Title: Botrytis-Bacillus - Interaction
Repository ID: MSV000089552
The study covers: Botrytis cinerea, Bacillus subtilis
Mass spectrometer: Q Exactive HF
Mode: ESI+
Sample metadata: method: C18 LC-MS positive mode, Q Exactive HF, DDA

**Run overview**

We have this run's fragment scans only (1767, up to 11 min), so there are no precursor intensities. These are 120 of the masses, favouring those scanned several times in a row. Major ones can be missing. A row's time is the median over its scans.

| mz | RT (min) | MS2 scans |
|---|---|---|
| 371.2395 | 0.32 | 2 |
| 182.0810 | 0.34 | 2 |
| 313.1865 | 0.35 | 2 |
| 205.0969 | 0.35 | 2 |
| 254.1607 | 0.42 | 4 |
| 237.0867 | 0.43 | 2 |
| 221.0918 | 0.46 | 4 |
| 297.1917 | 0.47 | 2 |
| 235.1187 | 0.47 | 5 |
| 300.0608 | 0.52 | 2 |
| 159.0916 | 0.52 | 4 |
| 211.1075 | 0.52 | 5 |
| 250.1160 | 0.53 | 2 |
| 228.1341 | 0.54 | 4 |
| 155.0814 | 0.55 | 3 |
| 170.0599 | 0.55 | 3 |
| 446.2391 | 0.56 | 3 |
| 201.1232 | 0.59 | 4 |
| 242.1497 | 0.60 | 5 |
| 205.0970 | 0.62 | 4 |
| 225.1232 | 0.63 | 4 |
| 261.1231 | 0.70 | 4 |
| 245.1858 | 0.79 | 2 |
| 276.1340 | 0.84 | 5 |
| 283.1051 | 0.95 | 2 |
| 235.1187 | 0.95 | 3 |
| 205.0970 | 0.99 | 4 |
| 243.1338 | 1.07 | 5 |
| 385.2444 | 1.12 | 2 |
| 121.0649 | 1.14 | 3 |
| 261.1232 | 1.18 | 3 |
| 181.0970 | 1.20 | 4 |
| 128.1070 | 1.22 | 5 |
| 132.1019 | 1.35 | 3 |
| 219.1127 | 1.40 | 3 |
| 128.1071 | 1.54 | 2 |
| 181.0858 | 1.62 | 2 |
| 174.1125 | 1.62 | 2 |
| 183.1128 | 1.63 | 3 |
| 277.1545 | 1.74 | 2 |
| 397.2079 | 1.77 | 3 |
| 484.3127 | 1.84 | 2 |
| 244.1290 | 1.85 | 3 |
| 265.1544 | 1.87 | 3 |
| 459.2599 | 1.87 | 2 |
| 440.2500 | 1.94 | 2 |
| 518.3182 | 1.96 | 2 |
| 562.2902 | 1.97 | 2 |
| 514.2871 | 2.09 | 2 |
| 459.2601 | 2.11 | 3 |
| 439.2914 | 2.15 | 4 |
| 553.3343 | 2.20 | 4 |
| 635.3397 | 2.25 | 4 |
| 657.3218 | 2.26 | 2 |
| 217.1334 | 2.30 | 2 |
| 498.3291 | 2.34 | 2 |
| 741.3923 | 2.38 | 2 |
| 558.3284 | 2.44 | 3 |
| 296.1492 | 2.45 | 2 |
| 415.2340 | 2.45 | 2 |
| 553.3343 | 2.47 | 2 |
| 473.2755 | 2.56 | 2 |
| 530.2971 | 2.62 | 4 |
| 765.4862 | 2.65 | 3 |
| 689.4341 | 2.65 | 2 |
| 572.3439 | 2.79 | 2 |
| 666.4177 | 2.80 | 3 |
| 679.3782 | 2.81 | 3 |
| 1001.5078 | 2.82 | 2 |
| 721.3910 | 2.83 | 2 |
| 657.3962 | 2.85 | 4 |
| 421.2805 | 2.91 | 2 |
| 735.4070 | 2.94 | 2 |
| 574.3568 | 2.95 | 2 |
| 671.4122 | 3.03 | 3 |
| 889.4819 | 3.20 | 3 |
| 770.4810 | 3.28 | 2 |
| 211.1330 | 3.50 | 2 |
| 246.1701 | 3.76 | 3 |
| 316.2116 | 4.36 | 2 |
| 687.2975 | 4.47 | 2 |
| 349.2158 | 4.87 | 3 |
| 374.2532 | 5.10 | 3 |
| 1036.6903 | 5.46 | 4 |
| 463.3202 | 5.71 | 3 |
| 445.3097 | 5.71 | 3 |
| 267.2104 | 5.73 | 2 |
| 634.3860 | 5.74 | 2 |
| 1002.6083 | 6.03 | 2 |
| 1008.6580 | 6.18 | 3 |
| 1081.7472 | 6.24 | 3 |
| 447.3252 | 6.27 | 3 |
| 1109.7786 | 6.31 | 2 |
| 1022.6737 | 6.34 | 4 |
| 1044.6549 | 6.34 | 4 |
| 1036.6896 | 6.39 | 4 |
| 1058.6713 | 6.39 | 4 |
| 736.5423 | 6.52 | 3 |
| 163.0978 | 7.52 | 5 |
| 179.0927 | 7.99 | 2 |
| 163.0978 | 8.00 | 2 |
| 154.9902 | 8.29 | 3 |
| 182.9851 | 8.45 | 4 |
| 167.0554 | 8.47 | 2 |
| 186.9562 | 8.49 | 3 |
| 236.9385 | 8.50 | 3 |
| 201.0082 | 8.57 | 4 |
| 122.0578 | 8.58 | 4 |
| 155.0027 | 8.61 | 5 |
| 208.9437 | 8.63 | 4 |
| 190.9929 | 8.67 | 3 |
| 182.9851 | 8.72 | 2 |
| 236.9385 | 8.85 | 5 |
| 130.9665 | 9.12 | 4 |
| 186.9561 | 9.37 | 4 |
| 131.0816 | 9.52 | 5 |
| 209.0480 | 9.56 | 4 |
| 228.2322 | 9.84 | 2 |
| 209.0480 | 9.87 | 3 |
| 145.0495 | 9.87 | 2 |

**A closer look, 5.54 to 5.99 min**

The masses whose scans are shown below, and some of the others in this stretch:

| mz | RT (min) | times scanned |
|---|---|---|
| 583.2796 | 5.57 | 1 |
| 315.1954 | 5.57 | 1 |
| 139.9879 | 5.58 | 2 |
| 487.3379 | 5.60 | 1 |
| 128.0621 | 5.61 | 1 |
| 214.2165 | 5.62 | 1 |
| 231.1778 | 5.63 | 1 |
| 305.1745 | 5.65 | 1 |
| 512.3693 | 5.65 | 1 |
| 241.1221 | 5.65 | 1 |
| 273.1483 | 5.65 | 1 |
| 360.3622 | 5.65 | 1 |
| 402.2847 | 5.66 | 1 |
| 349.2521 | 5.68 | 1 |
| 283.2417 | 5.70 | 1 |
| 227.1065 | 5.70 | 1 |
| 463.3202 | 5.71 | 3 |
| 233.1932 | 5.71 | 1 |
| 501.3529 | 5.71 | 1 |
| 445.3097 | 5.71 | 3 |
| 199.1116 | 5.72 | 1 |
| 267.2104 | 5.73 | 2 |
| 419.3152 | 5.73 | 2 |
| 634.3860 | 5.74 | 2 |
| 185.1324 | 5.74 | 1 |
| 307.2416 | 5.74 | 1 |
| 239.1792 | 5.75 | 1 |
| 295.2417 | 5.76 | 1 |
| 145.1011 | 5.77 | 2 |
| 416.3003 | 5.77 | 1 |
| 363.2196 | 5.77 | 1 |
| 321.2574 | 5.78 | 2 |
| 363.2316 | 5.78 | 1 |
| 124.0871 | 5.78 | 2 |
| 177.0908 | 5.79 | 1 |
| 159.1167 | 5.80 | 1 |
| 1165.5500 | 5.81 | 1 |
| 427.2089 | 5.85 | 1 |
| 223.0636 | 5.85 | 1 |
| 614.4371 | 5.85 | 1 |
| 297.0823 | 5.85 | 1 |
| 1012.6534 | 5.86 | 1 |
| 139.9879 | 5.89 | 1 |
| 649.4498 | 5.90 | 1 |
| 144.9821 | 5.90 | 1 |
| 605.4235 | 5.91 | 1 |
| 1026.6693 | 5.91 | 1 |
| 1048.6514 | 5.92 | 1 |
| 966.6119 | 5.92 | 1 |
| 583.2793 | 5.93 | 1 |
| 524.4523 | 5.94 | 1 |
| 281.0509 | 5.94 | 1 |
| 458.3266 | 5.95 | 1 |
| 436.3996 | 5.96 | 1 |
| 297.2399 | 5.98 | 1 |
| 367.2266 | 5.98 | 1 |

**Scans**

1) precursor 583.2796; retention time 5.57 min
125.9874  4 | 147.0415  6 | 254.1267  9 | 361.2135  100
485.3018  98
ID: Ion formula probably C31H45NaO7P+.
Peak assignments: m/z 147.0415 C7H8NaO2+; m/z 485.3018 C31H42NaO3+

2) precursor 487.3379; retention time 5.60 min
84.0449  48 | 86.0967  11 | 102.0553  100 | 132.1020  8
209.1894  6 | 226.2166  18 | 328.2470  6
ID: Ion C25H47N2O7+, likely [M+H]+ of C25H46N2O7; structure open.
Peak assignments: m/z 84.0449 C4H6NO+; m/z 86.0967 C5H12N+; m/z 102.0553 C4H8NO2+; m/z 132.1020 C6H14NO2+; m/z 209.1894 C14H25O+; m/z 226.2166 C14H28NO+
Candidates for C25H46N2O7 [M+H]+, with the chance of each: 0.13 Gageotetrin A, CCC(C)CCCCCCCC(O)CC(=O)NC(CCC(=O)O)C(=O)NC(CC(C)C)C(=O)O; 0.06 CCCCCCCCCCCC(O)CC(=O)NC(CCC(=O)O)C(=O)NC(CC(C)C)C(=O)O (in silico); 0.03 CCCCCCCCCCCC(O)CC(=O)NC(CCC(=O)O)C(=O)NC(C(=O)O)C(C)CC (in silico); 0.78 not listed

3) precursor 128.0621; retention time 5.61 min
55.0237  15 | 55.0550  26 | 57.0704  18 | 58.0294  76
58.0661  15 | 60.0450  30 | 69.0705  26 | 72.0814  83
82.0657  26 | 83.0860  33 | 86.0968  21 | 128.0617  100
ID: Unknown.

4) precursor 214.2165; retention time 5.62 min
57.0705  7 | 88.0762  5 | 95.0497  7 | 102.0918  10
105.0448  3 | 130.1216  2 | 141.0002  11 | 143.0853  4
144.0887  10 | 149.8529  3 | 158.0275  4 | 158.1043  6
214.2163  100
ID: Composition C13H28NO+; not identified further. A better scan would help confirm this.

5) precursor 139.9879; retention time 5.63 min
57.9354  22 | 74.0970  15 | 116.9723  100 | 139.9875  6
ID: Likely inorganic or metal-containing ion.

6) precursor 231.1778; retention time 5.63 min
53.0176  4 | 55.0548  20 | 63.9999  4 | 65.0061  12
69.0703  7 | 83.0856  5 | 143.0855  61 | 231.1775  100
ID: Fragments with one fitting formula: 83.0856 C6H11+, 69.0703 C5H9+, 55.0548 C4H7+.

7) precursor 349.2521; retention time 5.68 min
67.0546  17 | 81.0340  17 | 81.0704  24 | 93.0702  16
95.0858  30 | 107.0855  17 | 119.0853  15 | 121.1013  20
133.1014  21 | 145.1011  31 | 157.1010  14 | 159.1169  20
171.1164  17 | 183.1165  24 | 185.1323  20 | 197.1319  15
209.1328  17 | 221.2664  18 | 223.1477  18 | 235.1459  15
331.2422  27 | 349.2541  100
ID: Composition C25H33O+; not identified further.
Peak assignments: m/z 67.0546 C5H7+; m/z 81.0340 C5H5O+; m/z 81.0704 C6H9+; m/z 93.0702 C7H9+; m/z 95.0858 C7H11+; m/z 107.0855 C8H11+; m/z 119.0853 C9H11+; m/z 121.1013 C9H13+; m/z 133.1014 C10H13+; m/z 145.1011 C11H13+; m/z 157.1010 C12H13+; m/z 159.1169 C12H15+; m/z 171.1164 C13H15+; m/z 183.1165 C14H15+; m/z 185.1323 C14H17+; m/z 197.1319 C15H17+; m/z 209.1328 C16H17+; m/z 223.1477 C17H19+; m/z 331.2422 C25H31+; m/z 349.2541 C25H33O+ precursor

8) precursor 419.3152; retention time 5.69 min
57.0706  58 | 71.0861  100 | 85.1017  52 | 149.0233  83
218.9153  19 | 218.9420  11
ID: Ion C26H43O4+, likely [M+H]+ of C26H42O4; structure open.
Peak assignments: m/z 57.0706 C4H9+; m/z 71.0861 C5H11+; m/z 85.1017 C6H13+; m/z 149.0233 C8H5O3+

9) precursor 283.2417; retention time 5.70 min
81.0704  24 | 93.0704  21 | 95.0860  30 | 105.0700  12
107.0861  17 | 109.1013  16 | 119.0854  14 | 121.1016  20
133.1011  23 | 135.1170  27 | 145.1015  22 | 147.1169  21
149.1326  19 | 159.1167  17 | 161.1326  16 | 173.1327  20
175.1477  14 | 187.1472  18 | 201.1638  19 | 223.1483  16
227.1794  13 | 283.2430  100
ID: Composition C21H31+; not identified further.
Peak assignments: m/z 81.0704 C6H9+; m/z 93.0704 C7H9+; m/z 95.0860 C7H11+; m/z 105.0700 C8H9+; m/z 107.0861 C8H11+; m/z 109.1013 C8H13+; m/z 119.0854 C9H11+; m/z 121.1016 C9H13+; m/z 133.1011 C10H13+; m/z 135.1170 C10H15+; m/z 145.1015 C11H13+; m/z 147.1169 C11H15+; m/z 149.1326 C11H17+; m/z 159.1167 C12H15+; m/z 161.1326 C12H17+; m/z 173.1327 C13H17+; m/z 175.1477 C13H19+; m/z 201.1638 C15H21+; m/z 227.1794 C17H23+; m/z 283.2430 C21H31+ precursor
Candidates for C21H34O2 [M+H-2H2O]+, with the chance of each: 0.13 C=CC1CCC2C3C(O)CC4CC(O)CCC4(C)C3CCC12C; 0.07 C=CC1CCC2C3CCC4CC(O)CCC4(C)C3CC(O)C12C; 0.80 not listed

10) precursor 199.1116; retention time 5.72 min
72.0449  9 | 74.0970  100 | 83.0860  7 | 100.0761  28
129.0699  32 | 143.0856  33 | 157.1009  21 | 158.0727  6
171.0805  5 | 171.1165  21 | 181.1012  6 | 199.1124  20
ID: Composition C14H15O+; not identified further.

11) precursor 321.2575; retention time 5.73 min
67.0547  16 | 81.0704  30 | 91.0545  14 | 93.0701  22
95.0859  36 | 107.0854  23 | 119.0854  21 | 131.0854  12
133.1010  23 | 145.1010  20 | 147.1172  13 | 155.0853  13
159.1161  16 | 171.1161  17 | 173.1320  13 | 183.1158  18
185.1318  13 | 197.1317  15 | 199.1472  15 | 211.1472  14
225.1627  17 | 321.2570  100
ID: Ion formula probably C24H33+. The call may need more than this one scan.
Peak assignments: m/z 67.0547 C5H7+; m/z 81.0704 C6H9+; m/z 91.0545 C7H7+; m/z 93.0701 C7H9+; m/z 95.0859 C7H11+; m/z 107.0854 C8H11+; m/z 119.0854 C9H11+; m/z 131.0854 C10H11+; m/z 133.1010 C10H13+; m/z 145.1010 C11H13+; m/z 147.1172 C11H15+; m/z 155.0853 C12H11+; m/z 159.1161 C12H15+; m/z 171.1161 C13H15+; m/z 173.1320 C13H17+; m/z 185.1318 C14H17+; m/z 197.1317 C15H17+; m/z 321.2570 C24H33+ precursor
Candidates for C24H36O2 [M+H-2H2O]+, with the chance of each: 0.23 CC12CCC(O)CC1=CC(O)C1C2CCC2(C)C(C3=CCCC3)CCC12; 0.05 CC#CC(C)(O)C1CCC2C3CC=C4CC(O)CCC4(C)C3CCC21C; 0.05 CC12CCC(C3=CCCC3)CC1=CC(O)C1C2CCC2(C)C(O)CCC12; 0.67 not listed

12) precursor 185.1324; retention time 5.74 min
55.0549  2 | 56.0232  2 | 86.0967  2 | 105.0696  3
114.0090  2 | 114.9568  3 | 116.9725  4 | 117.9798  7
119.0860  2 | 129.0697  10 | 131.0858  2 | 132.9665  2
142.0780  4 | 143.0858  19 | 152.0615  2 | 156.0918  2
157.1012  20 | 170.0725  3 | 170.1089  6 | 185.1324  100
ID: Neutral losses: C2H4 to 157.1012, C3H6 to 143.0858, C4H8 to 129.0697. Fragments with one fitting formula: 157.1012 C12H13+, 143.0858 C11H11+, 131.0858 C10H11+, 129.0697 C10H9+, 119.0860 C9H11+, 105.0696 C8H9+.

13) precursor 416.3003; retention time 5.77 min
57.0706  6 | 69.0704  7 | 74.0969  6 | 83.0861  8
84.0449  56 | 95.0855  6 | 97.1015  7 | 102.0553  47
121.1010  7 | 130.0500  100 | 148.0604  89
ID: Ion C22H42NO6+, likely [M+H]+ of C22H41NO6; structure open. Likely class: Carboxylic acids and derivatives.
Peak assignments: m/z 57.0706 C4H9+; m/z 69.0704 C5H9+; m/z 74.0969 C4H12N+; m/z 83.0861 C6H11+; m/z 84.0449 C4H6NO+; m/z 95.0855 C7H11+; m/z 97.1015 C7H13+; m/z 102.0553 C4H8NO2+; m/z 121.1010 C9H13+; m/z 130.0500 C5H8NO3+; m/z 148.0604 C5H10NO4+
Candidates for C22H41NO6 [M+H]+, with the chance of each: 0.19 CCCCCCCCCCCCCCC(O)CC(=O)NC(CCC(=O)O)C(=O)O (in silico); 0.81 not listed

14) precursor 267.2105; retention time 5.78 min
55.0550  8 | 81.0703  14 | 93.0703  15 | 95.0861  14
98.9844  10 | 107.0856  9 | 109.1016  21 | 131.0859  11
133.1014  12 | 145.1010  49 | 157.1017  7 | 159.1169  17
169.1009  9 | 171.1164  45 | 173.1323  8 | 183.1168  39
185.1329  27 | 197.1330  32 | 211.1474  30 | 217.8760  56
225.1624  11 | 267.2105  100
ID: Composition C20H27+; not identified further.
Peak assignments: m/z 55.0550 C4H7+; m/z 81.0703 C6H9+; m/z 93.0703 C7H9+; m/z 95.0861 C7H11+; m/z 107.0856 C8H11+; m/z 109.1016 C8H13+; m/z 131.0859 C10H11+; m/z 133.1014 C10H13+; m/z 145.1010 C11H13+; m/z 157.1017 C12H13+; m/z 159.1169 C12H15+; m/z 169.1009 C13H13+; m/z 171.1164 C13H15+; m/z 173.1323 C13H17+; m/z 183.1168 C14H15+; m/z 185.1329 C14H17+; m/z 197.1330 C15H17+; m/z 211.1474 C16H19+; m/z 267.2105 C20H27+ precursor

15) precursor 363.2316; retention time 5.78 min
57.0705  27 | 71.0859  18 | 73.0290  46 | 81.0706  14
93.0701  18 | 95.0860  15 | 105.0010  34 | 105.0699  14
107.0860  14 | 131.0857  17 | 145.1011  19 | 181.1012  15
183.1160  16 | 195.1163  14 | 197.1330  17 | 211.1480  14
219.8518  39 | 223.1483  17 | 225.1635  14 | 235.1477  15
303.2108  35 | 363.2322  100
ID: Ion formula probably C25H31O2+.
Peak assignments: m/z 57.0705 C4H9+; m/z 71.0859 C5H11+; m/z 73.0290 C3H5O2+; m/z 81.0706 C6H9+; m/z 93.0701 C7H9+; m/z 95.0860 C7H11+; m/z 105.0699 C8H9+; m/z 107.0860 C8H11+; m/z 131.0857 C10H11+; m/z 145.1011 C11H13+; m/z 181.1012 C14H13+; m/z 195.1163 C15H15+; m/z 197.1330 C15H17+; m/z 211.1480 C16H19+; m/z 223.1483 C17H19+; m/z 225.1635 C17H21+; m/z 235.1477 C18H19+; m/z 303.2108 C23H27+; m/z 363.2322 C25H31O2+ precursor

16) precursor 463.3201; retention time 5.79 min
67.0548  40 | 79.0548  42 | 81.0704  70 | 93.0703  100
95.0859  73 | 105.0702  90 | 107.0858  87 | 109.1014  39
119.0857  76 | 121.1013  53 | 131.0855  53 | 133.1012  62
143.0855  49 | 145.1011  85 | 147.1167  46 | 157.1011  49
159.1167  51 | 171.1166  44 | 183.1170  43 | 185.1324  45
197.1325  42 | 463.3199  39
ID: Ion formula probably C31H43O3+.
Peak assignments: m/z 67.0548 C5H7+; m/z 79.0548 C6H7+; m/z 81.0704 C6H9+; m/z 93.0703 C7H9+; m/z 95.0859 C7H11+; m/z 105.0702 C8H9+; m/z 107.0858 C8H11+; m/z 109.1014 C8H13+; m/z 119.0857 C9H11+; m/z 121.1013 C9H13+; m/z 131.0855 C10H11+; m/z 133.1012 C10H13+; m/z 143.0855 C11H11+; m/z 145.1011 C11H13+; m/z 147.1167 C11H15+; m/z 157.1011 C12H13+; m/z 159.1167 C12H15+; m/z 171.1166 C13H15+; m/z 183.1170 C14H15+; m/z 185.1324 C14H17+; m/z 197.1325 C15H17+; m/z 463.3199 C31H43O3+ precursor

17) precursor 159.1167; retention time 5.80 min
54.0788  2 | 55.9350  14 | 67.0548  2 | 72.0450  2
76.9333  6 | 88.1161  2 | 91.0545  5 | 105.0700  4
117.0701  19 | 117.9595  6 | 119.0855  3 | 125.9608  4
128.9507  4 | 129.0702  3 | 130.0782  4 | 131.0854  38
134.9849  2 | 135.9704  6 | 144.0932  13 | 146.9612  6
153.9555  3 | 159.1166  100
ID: Composition C12H15+; not identified further.
Peak assignments: m/z 67.0548 C5H7+; m/z 91.0545 C7H7+; m/z 105.0700 C8H9+; m/z 117.0701 C9H9+; m/z 119.0855 C9H11+; m/z 129.0702 C10H9+; m/z 130.0782 C10H10+•; m/z 131.0854 C10H11+; m/z 144.0932 C11H12+•; m/z 159.1166 C12H15+ precursor
Candidates for C12H16O [M+H-H2O]+, with the chance of each: 0.09 4,6-dimethyl-1,2,3,4-tetrahydronaphthalen-1-ol, Cc1ccc2c(c1)C(C)CCC2O; 0.09 1,6-dimethyl-3,4-dihydro-2H-naphthalen-1-ol, Cc1ccc2c(c1)CCCC2(C)O; 0.05 4,5-dimethyl-1,2,3,4-tetrahydronaphthalen-1-ol, Cc1cccc2c1C(C)CCC2O; 0.03 2,2,5-trimethyl-1,3-dihydroinden-1-ol, Cc1ccc2c(c1)CC(C)(C)C2O; 0.74 not listed

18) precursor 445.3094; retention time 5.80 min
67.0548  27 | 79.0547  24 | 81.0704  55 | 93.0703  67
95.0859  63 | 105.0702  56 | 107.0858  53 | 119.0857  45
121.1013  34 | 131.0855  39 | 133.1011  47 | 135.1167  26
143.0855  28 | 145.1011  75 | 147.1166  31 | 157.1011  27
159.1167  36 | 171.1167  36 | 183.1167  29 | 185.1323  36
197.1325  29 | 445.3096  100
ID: Ion formula probably C31H41O2+.
Peak assignments: m/z 67.0548 C5H7+; m/z 79.0547 C6H7+; m/z 81.0704 C6H9+; m/z 93.0703 C7H9+; m/z 95.0859 C7H11+; m/z 105.0702 C8H9+; m/z 107.0858 C8H11+; m/z 119.0857 C9H11+; m/z 121.1013 C9H13+; m/z 131.0855 C10H11+; m/z 133.1011 C10H13+; m/z 135.1167 C10H15+; m/z 143.0855 C11H11+; m/z 145.1011 C11H13+; m/z 147.1166 C11H15+; m/z 157.1011 C12H13+; m/z 159.1167 C12H15+; m/z 171.1167 C13H15+; m/z 183.1167 C14H15+; m/z 185.1323 C14H17+; m/z 197.1325 C15H17+; m/z 445.3096 C31H41O2+ precursor

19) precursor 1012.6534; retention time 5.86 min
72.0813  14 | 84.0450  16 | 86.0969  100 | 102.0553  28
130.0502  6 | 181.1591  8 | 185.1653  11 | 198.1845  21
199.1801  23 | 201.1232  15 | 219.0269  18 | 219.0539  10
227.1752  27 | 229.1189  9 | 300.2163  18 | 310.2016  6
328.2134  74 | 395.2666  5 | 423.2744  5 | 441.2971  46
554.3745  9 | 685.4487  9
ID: Ion C50H90N7O14+, likely [M+H]+ of C50H89N7O14; structure open.
Peak assignments: m/z 72.0813 C4H10N+; m/z 84.0450 C4H6NO+; m/z 86.0969 C5H12N+; m/z 102.0553 C4H8NO2+; m/z 130.0502 C5H8NO3+; m/z 181.1591 C12H21O+; m/z 185.1653 C10H21N2O+; m/z 199.1801 C11H23N2O+; m/z 201.1232 C9H17N2O3+; m/z 227.1752 C12H23N2O2+; m/z 310.2016 C17H28NO4+; m/z 328.2134 C18H26N5O+; m/z 395.2666 C20H35N4O4+; m/z 423.2744 C24H39O6+
Candidates for C50H89N7O14 [M+H]+, with the chance of each: 0.19 CCCCCCCCCC(O)CC(=O)NC(CCC(=O)O)C(=O)NC(CC(C)C)C(=O)NC(CC(C)C)C(=O)NC(C(=O)NC(CC(=O)O)C(=O)NC(CC(C)C)C(=O)NC(CC(C)C)C(=O)O)C(C)C (in silico); 0.81 not listed

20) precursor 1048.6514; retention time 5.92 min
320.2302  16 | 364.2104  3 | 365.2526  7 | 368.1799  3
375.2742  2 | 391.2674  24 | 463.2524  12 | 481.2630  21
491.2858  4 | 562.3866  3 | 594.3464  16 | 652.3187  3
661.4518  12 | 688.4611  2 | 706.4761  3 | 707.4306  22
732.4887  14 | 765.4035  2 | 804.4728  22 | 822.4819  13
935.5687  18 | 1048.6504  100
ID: Tentatively CC(C)CCCCCCCC(O)CC(=O)NC(CCC(=O)O)C(=O)NC(CC(C)C)C(=O)NC(CC(C)C)C(=O)NC(C(=O)NC(CC(=O)O)C(=O)NC(CC(C)C)C(=O)NC(CC(C)C)C(=O)O)C(C)C or a related isomer (C51H91N7O14, [M+Na]+).
Peak assignments: m/z 365.2526 C17H34N4NaO3+; m/z 1048.6504 C51H91N7NaO14+ precursor

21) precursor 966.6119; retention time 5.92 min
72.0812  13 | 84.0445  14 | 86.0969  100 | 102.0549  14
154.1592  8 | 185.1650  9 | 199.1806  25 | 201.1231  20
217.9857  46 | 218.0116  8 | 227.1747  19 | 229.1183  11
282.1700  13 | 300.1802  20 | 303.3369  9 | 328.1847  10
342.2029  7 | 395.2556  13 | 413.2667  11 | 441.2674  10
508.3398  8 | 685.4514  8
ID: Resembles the [M+H]+ spectrum of Surfactin B (CC(C)CCCCCCCCC1CC(=O)NC(CCC(=O)O)C(=O)NC(CC(C)C)C(=O)NC(CC(C)C)C(=O)NC(C(C)C)C(=O)NC(CC(=O)O)C(=O)NC(CC(C)C)C(=O)NC(CC(C)C)C(=O)O1, m/z 1022.6748); the precursor differs by -C4H8. 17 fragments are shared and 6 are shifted. Formula C48H83N7O13, [M+H]+. The link is tentative.
Peak assignments: m/z 84.0445 C4H6NO+; m/z 86.0969 C5H12N+; m/z 102.0549 C4H8NO2+; m/z 154.1592 C10H20N+; m/z 185.1650 C10H21N2O+; m/z 199.1806 C11H23N2O+; m/z 201.1231 C9H17N2O3+; m/z 229.1183 C10H17N2O4+; m/z 282.1700 C15H24NO4+; m/z 300.1802 C15H26NO5+; m/z 342.2029 C16H28N3O5+; m/z 413.2667 C22H33N6O2+; m/z 441.2674 C16H37N6O8+

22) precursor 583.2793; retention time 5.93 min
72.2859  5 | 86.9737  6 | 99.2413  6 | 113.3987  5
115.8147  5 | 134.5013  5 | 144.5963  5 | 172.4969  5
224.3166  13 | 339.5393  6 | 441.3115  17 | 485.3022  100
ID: Tentatively Oxydifficidin, C=CC=C(C)CCC1CC=CC=C(C)C(OP(=O)(O)O)CCCC=CC=CC=CC(O)C(C)C(=C)CC(=O)O1 or a related isomer (C31H45O7P, [M+Na]+).
Peak assignments: m/z 485.3022 C31H42NaO3+
Candidates for C31H45O7P [M+Na]+, with the chance of each: 0.35 Oxydifficidin, C=CC=C(C)CCC1CC=CC=C(C)C(OP(=O)(O)O)CCCC=CC=CC=CC(O)C(C)C(=C)CC(=O)O1; 0.05 C=CC=C(C)CCC1CC=CC=C(C)C(OP(=O)(O)O)CCC=CC=CC=CCC(O)C(C)C(=C)CC(=O)O1; 0.60 not listed

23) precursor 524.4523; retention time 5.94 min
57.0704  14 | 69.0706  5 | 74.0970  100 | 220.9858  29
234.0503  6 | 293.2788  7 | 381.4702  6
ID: Composition C28H62NO7+; not identified further. A better scan would help confirm this.
Peak assignments: m/z 57.0704 C4H9+; m/z 69.0706 C5H9+

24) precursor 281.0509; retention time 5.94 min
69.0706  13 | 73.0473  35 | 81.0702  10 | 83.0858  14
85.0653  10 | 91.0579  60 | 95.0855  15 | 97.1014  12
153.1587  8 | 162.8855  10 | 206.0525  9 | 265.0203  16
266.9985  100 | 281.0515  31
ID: Likely siloxane background ion.

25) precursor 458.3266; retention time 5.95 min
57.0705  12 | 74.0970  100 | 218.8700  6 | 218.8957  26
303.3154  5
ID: Ion formula probably C28H44NO4+. This ion alone may not settle the call.
Peak assignments: m/z 57.0705 C4H9+; m/z 74.0970 C4H12N+

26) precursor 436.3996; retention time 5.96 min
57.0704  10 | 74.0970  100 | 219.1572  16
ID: Fragments with one fitting formula: 74.0970 C4H12N+, 57.0704 C4H9+.

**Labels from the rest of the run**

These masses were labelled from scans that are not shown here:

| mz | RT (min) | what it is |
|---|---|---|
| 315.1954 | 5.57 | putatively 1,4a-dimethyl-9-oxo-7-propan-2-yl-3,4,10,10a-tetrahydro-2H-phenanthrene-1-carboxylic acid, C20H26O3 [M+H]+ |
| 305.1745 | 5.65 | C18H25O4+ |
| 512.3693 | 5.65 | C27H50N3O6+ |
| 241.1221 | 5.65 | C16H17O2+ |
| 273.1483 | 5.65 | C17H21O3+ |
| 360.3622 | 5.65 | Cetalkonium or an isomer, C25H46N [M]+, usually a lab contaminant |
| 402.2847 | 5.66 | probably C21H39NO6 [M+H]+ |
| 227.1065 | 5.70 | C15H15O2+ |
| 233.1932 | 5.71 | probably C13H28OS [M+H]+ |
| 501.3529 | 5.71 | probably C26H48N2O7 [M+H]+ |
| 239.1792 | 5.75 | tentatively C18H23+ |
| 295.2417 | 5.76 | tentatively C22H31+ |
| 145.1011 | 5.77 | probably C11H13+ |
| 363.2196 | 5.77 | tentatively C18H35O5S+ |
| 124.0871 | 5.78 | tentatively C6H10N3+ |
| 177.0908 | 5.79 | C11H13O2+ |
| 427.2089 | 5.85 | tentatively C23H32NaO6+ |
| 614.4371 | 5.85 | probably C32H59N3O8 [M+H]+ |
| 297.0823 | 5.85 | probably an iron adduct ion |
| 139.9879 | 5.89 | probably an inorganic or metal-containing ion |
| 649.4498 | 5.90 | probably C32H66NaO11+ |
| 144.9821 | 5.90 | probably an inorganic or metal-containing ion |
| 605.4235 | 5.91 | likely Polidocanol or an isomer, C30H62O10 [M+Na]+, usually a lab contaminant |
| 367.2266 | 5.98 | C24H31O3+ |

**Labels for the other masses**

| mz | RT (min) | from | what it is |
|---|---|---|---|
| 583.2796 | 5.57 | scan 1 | tentatively C31H45NaO7P+ |
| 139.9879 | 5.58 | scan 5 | probably an inorganic or metal-containing ion |
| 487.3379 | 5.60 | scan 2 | probably C25H46N2O7 [M+H]+ |
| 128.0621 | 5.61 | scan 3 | no label |
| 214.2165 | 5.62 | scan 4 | probably C13H28NO+ |
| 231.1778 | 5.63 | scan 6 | no label |
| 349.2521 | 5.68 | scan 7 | C25H33O+ |
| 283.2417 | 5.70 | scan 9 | C21H31+ |
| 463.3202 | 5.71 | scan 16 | tentatively C31H43O3+ |
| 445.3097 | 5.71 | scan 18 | tentatively C31H41O2+ |
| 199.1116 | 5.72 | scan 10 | probably C14H15O+ |
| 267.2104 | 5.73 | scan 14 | C20H27+ |
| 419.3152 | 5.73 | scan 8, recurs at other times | probably C26H42O4 [M+H]+ (perhaps background, or a peak's tail) |
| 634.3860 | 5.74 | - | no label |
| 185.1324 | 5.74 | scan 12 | no label |
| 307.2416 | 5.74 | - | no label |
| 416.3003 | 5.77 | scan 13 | probably C22H41NO6 [M+H]+ |
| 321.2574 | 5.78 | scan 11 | tentatively C24H33+ |
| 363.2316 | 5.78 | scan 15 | tentatively C25H31O2+ |
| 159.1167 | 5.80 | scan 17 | C12H15+ |
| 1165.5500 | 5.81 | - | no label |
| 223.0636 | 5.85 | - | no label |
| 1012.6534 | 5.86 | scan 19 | probably C50H89N7O14 [M+H]+ |
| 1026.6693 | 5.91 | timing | probably [M+H]+ of the molecule that gives 1048.6514 (C51H91N7O14) |
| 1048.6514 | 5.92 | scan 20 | tentatively CC(C)CCCCCCCC(O)CC(=O)NC(CCC(=O)O)C(=O)NC(CC(C)C)C(=O)NC(CC(C)C)C(=O)NC(C(=O)NC(CC(=O)O)C(=O)NC(CC(C)C)C(=O)NC(CC(C)C)C(=O)O)C(C)C or an isomer, C51H91N7O14 [M+Na]+ |
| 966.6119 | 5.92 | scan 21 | probably C48H83N7O13 [M+H]+ |
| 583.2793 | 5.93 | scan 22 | tentatively Oxydifficidin or an isomer, C31H45O7P [M+Na]+ |
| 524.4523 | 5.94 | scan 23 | probably C28H62NO7+ |
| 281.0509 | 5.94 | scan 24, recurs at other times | probably a siloxane background ion (perhaps background, or a peak's tail) |
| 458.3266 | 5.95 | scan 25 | tentatively C28H44NO4+ |
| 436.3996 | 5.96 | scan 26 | no label |
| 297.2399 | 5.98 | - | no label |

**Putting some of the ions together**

- At 5.92 min, 2 masses probably come from one molecule, tentatively CC(C)CCCCCCCC(O)CC(=O)NC(CCC(=O)O)C(=O)NC(CC(C)C)C(=O)NC(CC(C)C)C(=O)NC(C(=O)NC(CC(=O)O)C(=O)NC(CC(C)C)C(=O)NC(CC(C)C)C(=O)O)C(C)C or an isomer (C51H91N7O14): 1048.6514 [M+Na]+ and 1026.6693 [M+H]+.